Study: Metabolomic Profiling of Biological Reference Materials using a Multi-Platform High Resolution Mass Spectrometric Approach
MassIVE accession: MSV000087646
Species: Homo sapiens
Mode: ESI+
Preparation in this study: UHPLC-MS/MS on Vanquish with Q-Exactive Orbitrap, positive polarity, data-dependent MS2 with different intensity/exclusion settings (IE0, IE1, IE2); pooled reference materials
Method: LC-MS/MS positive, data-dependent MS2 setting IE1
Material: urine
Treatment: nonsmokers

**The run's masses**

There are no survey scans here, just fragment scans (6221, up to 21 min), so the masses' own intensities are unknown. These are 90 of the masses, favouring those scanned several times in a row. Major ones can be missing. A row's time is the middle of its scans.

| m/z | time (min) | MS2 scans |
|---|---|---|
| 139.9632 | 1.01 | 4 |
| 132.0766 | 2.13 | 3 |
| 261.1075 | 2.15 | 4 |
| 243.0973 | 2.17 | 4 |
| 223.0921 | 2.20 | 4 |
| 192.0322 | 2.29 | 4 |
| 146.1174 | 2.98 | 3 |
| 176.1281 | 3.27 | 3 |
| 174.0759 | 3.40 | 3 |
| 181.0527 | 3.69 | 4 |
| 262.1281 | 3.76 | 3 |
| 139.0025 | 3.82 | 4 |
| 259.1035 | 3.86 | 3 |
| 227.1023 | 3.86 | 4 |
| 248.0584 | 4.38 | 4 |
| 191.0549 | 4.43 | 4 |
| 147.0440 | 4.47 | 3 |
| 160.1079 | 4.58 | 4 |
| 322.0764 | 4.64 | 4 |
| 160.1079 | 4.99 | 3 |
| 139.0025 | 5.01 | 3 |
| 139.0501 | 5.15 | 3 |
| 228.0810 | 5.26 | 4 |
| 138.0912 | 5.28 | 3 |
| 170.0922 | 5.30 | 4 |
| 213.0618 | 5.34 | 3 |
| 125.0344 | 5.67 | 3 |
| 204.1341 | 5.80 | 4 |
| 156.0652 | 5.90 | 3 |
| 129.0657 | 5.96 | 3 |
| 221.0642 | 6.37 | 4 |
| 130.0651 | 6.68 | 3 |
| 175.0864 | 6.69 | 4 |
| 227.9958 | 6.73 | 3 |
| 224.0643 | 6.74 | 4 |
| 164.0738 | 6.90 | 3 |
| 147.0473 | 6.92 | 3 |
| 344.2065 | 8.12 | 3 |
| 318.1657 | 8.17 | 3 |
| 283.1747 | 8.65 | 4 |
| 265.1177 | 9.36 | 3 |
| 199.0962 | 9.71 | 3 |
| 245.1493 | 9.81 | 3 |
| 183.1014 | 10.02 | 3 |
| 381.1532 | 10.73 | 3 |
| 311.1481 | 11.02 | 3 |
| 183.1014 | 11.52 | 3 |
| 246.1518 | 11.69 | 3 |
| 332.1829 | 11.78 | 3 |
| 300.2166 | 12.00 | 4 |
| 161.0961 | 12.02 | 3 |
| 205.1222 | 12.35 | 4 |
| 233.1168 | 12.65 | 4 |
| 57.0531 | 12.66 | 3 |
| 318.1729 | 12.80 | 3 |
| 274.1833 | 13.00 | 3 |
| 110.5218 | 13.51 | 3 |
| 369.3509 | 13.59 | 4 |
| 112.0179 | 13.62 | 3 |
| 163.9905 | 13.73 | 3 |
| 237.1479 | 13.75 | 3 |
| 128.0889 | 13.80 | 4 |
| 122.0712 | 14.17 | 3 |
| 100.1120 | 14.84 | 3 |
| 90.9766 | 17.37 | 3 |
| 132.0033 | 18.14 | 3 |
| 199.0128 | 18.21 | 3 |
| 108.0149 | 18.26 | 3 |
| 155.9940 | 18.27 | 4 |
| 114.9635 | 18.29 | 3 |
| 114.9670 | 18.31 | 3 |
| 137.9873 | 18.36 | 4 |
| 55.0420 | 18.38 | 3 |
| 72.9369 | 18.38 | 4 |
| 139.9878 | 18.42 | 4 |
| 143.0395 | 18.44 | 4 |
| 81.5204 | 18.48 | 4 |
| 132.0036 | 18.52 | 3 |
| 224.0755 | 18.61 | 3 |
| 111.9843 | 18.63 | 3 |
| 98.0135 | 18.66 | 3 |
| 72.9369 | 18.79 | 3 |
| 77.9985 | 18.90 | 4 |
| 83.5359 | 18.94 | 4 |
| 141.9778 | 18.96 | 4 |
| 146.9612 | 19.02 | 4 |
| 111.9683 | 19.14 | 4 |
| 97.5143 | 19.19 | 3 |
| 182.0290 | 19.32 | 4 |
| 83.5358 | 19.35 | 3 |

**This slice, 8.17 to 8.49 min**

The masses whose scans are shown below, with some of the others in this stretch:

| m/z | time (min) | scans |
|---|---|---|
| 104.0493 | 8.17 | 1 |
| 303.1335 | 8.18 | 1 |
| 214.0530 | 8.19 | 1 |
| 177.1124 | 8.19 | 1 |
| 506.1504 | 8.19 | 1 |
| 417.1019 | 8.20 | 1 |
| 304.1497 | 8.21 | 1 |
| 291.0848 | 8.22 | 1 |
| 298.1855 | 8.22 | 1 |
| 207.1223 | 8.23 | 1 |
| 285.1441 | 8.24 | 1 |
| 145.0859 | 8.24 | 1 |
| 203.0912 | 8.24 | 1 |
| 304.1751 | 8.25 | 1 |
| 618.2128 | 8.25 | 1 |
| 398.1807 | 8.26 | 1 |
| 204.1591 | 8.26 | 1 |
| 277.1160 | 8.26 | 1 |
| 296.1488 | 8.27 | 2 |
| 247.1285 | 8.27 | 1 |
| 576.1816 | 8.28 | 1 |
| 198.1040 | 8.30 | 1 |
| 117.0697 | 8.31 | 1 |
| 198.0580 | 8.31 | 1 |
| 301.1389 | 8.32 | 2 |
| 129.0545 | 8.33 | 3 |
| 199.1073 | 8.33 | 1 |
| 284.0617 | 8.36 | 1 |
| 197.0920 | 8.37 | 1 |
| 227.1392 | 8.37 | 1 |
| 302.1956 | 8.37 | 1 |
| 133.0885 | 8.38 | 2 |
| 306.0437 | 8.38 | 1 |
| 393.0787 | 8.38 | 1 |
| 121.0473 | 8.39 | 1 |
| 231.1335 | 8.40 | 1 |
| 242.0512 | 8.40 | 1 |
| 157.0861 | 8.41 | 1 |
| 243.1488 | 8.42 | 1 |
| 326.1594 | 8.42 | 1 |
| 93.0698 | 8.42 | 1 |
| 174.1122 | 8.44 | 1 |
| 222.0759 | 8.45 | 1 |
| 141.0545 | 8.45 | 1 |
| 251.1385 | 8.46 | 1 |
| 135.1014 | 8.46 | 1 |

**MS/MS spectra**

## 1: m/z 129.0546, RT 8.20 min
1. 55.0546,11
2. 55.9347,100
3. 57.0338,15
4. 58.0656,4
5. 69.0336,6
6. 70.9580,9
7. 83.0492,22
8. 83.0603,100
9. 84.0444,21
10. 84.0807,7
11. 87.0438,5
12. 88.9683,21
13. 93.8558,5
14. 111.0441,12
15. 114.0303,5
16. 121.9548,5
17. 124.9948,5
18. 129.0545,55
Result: Losses from the precursor: H2O to 111.0441, CH2O2 to 83.0492, C2H2O3 to 55.0546. Ion formula probably C6H9O3+. This scan alone may not settle the call.

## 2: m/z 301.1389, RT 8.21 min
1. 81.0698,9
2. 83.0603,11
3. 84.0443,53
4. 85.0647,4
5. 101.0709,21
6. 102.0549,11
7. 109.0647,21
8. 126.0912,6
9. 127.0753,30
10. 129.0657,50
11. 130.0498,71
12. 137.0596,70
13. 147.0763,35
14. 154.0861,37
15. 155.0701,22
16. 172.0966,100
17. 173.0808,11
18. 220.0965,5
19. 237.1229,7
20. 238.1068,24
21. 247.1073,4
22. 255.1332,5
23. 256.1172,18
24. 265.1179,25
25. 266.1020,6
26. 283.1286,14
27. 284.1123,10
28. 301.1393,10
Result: Ion C13H21N2O6+, likely [M+H]+ of C13H20N2O6; structure open. Confidence 0.93.

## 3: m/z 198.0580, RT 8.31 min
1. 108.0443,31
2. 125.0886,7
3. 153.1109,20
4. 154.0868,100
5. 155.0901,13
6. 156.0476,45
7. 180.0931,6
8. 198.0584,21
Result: Losses from the precursor: C2H2O to 156.0476. Ion C9H12NO2S+, likely [M+H]+ of C9H11NO2S; structure open. Confidence 0.70.

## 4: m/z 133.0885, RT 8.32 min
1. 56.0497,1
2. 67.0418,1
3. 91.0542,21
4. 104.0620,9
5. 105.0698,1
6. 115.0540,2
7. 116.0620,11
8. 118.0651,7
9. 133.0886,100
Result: Losses from the precursor: NH3 to 116.0620. By mass alone: 118.0651 C8H8N+, 105.0698 C8H9+, 91.0542 C7H7+.

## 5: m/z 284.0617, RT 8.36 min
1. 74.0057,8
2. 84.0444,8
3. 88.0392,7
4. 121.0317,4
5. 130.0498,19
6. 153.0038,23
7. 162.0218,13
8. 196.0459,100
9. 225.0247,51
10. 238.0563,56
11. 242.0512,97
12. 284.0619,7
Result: Losses from the precursor: C2H2O to 242.0512, CH2O2 to 238.0563. By mass alone: 88.0392 C3H6NO2+, 84.0444 C4H6NO+. Tentative formulas, best first: C9H18NO5S2+ 0.32.

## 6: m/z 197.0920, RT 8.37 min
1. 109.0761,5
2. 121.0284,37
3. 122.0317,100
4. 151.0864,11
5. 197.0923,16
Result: Losses from the precursor: CH2O2 to 151.0864. Ion formula C9H13N2O3+; adduct and structure open. Some main peaks are unassigned, so the spectrum may be mixed.

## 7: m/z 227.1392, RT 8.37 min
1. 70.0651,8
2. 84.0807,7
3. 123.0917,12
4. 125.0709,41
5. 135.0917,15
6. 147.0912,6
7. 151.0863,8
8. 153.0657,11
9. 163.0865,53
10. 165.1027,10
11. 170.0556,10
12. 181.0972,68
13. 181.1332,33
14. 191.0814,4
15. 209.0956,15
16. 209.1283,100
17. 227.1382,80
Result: Ion C11H19N2O3+, likely [M+H]+ of C11H18N2O3; structure open. Confidence 0.85.

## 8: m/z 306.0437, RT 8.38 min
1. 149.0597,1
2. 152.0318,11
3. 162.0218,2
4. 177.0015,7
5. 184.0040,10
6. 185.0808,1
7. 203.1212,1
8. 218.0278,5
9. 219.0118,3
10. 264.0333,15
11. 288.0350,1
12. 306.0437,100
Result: Losses from the precursor: C2H2O to 264.0333, C5H7NO3 to 177.0015. Tentative formulas, best first: C9H17NNaO5S2+ 0.12.

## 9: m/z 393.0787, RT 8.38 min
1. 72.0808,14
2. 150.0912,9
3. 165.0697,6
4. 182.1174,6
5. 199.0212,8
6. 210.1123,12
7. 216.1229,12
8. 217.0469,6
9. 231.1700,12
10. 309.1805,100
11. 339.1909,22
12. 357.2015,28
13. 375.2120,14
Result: By mass alone: 150.0912 C9H12NO+, 72.0808 C4H10N+.

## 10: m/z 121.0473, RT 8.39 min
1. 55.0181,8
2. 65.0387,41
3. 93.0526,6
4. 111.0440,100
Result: Ion formula probably C7H6NO+. The selected precursor is its M+1 isotope peak.

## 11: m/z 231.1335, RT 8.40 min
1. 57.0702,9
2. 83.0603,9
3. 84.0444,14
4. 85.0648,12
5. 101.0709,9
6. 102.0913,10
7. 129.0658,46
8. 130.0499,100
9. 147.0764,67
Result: Ion C10H19N2O4+, likely [M+H]+ of C10H18N2O4; structure open. Confidence 0.95.
Structure candidates for C10H18N2O4 [M+H]+, most likely first: 21% valerylglutamine, CCCCC(=O)NC(CCC(N)=O)C(=O)O; 6% isovalerylglutamine, CC(C)CC(=O)NC(CCC(N)=O)C(=O)O; 73% something else

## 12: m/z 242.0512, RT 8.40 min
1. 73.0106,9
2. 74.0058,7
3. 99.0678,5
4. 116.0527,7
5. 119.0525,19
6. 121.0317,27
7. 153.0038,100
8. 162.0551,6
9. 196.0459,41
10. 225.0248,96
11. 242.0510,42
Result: Ion C7H16NO4S2+, likely [M+H]+ of C7H15NO4S2; structure open. Confidence 0.98.
Structure candidates for C7H15NO4S2 [M+H]+, most likely first: 13% 2-amino-3-(3-methylsulfonylpropylsulfanyl)propanoic acid, CS(=O)(=O)CCCSCC(N)C(=O)O (in silico); 87% something else

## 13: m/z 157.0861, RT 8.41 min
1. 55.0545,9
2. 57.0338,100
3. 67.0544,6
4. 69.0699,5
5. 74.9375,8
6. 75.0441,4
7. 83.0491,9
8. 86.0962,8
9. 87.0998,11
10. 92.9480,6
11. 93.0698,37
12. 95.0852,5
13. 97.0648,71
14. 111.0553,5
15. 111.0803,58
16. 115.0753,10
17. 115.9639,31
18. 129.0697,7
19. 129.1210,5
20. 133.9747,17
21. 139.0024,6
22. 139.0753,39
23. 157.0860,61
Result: Ion formula C8H13O3+; adduct and structure open. Confidence 1.00.

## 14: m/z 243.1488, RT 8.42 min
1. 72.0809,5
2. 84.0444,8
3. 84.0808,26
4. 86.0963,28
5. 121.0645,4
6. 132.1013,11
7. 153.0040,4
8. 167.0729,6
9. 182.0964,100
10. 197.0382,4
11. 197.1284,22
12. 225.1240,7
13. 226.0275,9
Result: Ion C15H19N2O+, likely [M+H]+ of C15H18N2O; structure open. Confidence 0.84.

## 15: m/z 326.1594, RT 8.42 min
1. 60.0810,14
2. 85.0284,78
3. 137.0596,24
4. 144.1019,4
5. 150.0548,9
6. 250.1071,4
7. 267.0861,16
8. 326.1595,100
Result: Ion C16H24NO6+, likely [M+H]+ of C16H23NO6; structure open. Confidence 0.95.
Structure candidates for C16H23NO6 [M+H]+, most likely first: 15% COc1cc(CC(=O)OC(CC(=O)[O-])C[N+](C)(C)C)ccc1O (in silico); 85% something else

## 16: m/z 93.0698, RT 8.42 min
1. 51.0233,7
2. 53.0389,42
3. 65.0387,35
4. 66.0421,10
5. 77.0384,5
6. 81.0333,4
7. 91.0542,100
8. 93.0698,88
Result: Losses from the precursor: C2H4 to 65.0387. Ion formula C7H9+; adduct and structure open.

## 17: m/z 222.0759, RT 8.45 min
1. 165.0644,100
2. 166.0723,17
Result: Ion formula probably C11H12NO4+. Another ion of the same compound would help confirm this. Some main peaks are unassigned, so the spectrum may be mixed.

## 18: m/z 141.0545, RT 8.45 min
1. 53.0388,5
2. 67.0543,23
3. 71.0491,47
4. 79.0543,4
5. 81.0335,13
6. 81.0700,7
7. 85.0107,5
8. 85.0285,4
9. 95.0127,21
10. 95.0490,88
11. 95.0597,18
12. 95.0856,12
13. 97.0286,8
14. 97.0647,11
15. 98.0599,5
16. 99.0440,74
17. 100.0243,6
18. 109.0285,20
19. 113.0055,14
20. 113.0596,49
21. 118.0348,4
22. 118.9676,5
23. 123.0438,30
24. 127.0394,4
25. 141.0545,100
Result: Ion formula C7H9O3+; adduct and structure open. Confidence 0.99.

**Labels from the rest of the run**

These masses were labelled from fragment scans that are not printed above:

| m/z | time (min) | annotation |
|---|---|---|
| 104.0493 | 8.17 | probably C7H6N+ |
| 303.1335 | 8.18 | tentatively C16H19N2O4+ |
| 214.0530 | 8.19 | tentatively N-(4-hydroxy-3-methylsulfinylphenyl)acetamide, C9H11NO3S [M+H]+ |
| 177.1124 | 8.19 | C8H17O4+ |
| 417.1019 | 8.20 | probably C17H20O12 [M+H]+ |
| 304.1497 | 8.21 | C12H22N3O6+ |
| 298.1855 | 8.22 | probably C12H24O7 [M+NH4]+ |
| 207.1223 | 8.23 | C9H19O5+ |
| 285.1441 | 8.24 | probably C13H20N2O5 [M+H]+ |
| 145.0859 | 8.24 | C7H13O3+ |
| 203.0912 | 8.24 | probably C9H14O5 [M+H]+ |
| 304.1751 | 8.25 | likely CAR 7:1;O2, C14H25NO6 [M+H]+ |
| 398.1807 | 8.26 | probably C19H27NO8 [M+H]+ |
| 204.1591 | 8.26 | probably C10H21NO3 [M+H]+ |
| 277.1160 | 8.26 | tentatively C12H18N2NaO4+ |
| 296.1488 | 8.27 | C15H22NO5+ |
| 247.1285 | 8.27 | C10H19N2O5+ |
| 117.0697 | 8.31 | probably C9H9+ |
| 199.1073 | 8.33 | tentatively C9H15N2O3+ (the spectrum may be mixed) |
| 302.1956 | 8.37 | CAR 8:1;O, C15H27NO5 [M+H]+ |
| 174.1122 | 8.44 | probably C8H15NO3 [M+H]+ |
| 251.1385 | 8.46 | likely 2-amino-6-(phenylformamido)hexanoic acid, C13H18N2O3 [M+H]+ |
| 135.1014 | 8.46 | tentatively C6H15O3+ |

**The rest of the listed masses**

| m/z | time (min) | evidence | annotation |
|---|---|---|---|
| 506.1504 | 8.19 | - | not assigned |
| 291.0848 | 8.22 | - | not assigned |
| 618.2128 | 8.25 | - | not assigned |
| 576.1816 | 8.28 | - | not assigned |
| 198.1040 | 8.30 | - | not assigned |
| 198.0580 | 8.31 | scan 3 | probably C9H11NO2S [M+H]+ |
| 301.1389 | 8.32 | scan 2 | probably C13H20N2O6 [M+H]+ |
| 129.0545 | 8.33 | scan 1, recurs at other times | tentatively C6H9O3+ (perhaps background, or a peak's tail) |
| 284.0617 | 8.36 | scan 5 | not assigned |
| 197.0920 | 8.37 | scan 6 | probably C9H13N2O3+ (the spectrum may be mixed) |
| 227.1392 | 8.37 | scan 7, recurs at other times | probably C11H18N2O3 [M+H]+ (perhaps background, or a peak's tail) |
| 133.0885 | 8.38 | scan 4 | not assigned |
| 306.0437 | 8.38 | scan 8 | not assigned |
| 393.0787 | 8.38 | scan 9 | not assigned |
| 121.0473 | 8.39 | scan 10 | perhaps an isotope peak of C7H6NO+ |
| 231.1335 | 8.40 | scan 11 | probably C10H18N2O4 [M+H]+ |
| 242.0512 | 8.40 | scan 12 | probably C7H15NO4S2 [M+H]+ |
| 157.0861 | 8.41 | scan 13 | C8H13O3+ |
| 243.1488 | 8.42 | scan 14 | probably C15H18N2O [M+H]+ |
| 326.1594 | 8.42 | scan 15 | probably C16H23NO6 [M+H]+ |
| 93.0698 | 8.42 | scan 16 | probably C7H9+ |
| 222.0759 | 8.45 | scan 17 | tentatively C11H12NO4+ (the spectrum may be mixed) |
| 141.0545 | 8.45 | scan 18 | C7H9O3+ |